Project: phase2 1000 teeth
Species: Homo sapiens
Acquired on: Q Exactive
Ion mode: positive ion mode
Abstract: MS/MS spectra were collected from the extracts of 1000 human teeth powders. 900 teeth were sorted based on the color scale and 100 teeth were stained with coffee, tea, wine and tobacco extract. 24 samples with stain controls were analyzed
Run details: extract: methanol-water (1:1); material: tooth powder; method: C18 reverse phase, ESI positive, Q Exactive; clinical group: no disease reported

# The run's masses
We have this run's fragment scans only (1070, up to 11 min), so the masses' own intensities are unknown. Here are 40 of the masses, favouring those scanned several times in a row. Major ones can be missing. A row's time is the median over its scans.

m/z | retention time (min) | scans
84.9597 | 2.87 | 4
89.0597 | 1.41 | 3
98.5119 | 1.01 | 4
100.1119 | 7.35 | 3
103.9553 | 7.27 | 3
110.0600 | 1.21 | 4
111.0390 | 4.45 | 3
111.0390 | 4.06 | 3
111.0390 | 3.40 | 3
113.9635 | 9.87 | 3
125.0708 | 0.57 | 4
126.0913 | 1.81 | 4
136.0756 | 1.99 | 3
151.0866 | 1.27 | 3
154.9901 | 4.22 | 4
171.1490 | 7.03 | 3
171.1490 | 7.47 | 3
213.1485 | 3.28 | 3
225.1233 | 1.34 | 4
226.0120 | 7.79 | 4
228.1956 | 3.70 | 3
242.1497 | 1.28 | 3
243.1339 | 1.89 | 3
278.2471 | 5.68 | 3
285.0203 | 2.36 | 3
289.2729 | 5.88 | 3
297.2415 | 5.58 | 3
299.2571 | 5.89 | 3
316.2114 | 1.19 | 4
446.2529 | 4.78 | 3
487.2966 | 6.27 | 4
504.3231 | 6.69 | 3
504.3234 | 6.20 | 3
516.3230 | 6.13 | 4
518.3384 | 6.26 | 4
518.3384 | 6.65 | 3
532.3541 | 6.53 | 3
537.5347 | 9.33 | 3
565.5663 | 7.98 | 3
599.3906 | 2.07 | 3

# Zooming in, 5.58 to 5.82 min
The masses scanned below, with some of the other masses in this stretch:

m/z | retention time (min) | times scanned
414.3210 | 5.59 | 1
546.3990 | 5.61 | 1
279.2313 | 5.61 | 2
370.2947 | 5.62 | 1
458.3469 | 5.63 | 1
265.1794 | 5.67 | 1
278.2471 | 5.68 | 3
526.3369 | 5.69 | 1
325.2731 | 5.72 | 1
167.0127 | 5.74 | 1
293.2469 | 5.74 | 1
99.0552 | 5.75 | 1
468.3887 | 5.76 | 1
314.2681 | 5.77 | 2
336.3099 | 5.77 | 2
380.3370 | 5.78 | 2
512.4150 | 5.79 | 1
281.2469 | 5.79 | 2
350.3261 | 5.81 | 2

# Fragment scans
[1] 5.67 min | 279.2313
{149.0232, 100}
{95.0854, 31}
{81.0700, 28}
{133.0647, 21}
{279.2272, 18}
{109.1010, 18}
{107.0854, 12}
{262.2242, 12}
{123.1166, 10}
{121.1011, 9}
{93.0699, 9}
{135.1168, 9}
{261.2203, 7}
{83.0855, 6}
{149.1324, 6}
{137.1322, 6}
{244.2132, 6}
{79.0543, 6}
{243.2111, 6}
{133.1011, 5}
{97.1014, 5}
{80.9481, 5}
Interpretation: Ion formula C18H31O2+; adduct and structure open.

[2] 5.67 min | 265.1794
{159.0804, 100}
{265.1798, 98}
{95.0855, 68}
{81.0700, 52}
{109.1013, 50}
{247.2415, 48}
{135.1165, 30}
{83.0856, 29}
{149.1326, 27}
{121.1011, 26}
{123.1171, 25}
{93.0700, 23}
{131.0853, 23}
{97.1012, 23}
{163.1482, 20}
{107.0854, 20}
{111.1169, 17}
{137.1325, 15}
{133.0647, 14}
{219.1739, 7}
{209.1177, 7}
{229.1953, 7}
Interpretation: C16H25O3+; most likely C16H24O3 as [M+H]+. No structure assigned. Confidence 0.83.
Assigned peaks: 265.1798 C16H25O3+ (precursor) | 219.1739 C15H23O+ | 209.1177 C12H17O3+ | 163.1482 C12H19+ | 149.1326 C11H17+ | 137.1325 C10H17+ | 135.1165 C10H15+ | 133.0647 C9H9O+ | 131.0853 C10H11+ | 123.1171 C9H15+ | 121.1011 C9H13+ | 111.1169 C8H15+ | 109.1013 C8H13+ | 107.0854 C8H11+ | 97.1012 C7H13+ | 95.0855 C7H11+ | 93.0700 C7H9+ | 83.0856 C6H11+ | 81.0700 C6H9+

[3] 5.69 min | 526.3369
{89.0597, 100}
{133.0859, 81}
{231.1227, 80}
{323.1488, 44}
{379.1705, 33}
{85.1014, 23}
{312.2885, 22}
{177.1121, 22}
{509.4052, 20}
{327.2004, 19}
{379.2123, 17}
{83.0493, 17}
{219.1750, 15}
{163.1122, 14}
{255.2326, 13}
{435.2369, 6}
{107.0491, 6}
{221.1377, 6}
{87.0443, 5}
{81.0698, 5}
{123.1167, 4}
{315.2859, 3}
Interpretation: Ranked ion formulas (unconfirmed): C28H48NO8+ 0.65. Under C28H48NO8+: assigned product ions: 379.2123 C21H31O6+, 327.2004 C14H31O8+, 323.1488 C17H23O6+, 312.2885 C19H38NO2+, 255.2326 C16H31O2+, 231.1227 C11H19O5+, 219.1750 C15H23O+, 163.1122 C11H15O+, 123.1167 C9H15+, 107.0491 C7H7O+, 87.0443 C4H7O2+, 85.1014 C6H13+, 83.0493 C5H7O+, 81.0698 C6H9+.

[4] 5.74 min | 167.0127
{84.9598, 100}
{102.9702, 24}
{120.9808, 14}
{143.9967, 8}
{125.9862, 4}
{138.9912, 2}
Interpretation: Reads as inorganic or metal-containing ion. Confidence 0.80.

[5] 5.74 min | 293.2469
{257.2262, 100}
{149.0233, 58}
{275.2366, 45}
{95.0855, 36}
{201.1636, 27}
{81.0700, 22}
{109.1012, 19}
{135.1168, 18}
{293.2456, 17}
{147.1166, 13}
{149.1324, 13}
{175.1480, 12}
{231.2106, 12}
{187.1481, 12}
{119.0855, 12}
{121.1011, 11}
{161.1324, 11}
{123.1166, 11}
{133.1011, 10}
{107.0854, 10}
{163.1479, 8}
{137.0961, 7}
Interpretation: C19H33O2+; most likely C19H32O2 as [M+H]+. No structure assigned. Confidence 0.87.
Assigned peaks: 293.2456 C19H33O2+ (precursor) | 275.2366 C19H31O+ | 257.2262 C19H29+ | 231.2106 C17H27+ | 175.1480 C13H19+ | 163.1479 C12H19+ | 161.1324 C12H17+ | 149.1324 C11H17+ | 147.1166 C11H15+ | 137.0961 C9H13O+ | 135.1168 C10H15+ | 133.1011 C10H13+ | 123.1166 C9H15+ | 121.1011 C9H13+ | 119.0855 C9H11+ | 109.1012 C8H13+ | 107.0854 C8H11+ | 95.0855 C7H11+ | 81.0700 C6H9+

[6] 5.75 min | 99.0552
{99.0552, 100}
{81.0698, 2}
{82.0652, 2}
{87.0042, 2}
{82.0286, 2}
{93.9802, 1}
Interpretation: Tentative composition C4H7N2O+.

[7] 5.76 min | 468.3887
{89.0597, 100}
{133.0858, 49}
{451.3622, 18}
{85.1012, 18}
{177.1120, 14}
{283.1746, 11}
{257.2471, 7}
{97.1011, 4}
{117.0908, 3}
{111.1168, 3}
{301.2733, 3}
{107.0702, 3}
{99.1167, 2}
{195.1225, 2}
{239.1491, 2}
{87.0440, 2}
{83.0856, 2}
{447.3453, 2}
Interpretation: C24H54NO7+; most likely C24H50O7 as [M+NH4]+. No structure assigned. Confidence 0.82. Class: Organooxygen compounds.
Ranked candidates for C24H50O7 [M+NH4]+: Hexaethylene glycol monododecyl ether, CCCCCCCCCCCCOCCOCCOCCOCCOCCOCCO: 38% | CCCCCCCCCCC(C)OCCOCCOCCOCCOCCOCCO (in silico): 5% | none of these: 57%
Assigned peaks: 451.3622 C24H51O7+ | 283.1746 C12H27O7+ | 257.2471 C16H33O2+ | 85.1012 C6H13+

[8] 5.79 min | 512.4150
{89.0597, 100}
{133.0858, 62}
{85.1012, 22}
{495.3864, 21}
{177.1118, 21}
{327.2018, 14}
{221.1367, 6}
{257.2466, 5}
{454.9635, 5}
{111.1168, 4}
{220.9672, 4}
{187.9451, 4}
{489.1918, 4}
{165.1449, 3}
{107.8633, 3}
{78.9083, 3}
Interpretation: Tentatively Dodecylheptaglycol, CCCCCCCCCCCCOCCOCCOCCOCCOCCOCCOCCO or a related isomer (C26H54O8, [M+NH4]+). Confidence 0.69. Class: Organooxygen compounds.
Assigned peaks: 327.2018 C14H31O8+ | 257.2466 C16H33O2+ | 177.1118 C8H17O4+ | 133.0858 C6H13O3+ | 111.1168 C8H15+ | 89.0597 C4H9O2+ | 85.1012 C6H13+

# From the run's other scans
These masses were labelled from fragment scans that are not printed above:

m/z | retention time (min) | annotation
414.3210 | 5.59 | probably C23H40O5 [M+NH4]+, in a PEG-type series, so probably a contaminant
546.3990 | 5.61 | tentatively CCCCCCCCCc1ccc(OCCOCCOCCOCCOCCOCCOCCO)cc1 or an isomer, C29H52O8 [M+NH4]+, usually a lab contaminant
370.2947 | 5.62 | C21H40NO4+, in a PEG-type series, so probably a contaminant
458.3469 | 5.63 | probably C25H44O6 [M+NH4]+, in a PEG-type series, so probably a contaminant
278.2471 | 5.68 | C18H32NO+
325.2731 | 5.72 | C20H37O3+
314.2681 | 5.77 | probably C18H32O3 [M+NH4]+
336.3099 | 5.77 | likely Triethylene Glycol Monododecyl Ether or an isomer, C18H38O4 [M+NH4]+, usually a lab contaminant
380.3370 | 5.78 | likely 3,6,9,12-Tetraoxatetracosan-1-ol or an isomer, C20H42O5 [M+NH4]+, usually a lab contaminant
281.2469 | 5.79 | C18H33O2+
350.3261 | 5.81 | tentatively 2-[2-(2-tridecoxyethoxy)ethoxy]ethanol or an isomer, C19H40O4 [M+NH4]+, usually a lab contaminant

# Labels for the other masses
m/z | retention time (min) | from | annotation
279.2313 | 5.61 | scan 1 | probably C18H31O2+
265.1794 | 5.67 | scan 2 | probably C16H24O3 [M+H]+
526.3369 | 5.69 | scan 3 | no label
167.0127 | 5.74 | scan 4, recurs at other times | probably an inorganic or metal-containing ion (perhaps background, or a peak's tail)
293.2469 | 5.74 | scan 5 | probably C19H32O2 [M+H]+
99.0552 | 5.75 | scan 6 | tentatively C4H7N2O+
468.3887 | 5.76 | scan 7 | probably C24H50O7 [M+NH4]+, in a PEG-type series, so probably a contaminant
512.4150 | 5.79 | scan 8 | tentatively Dodecylheptaglycol or an isomer, C26H54O8 [M+NH4]+, usually a lab contaminant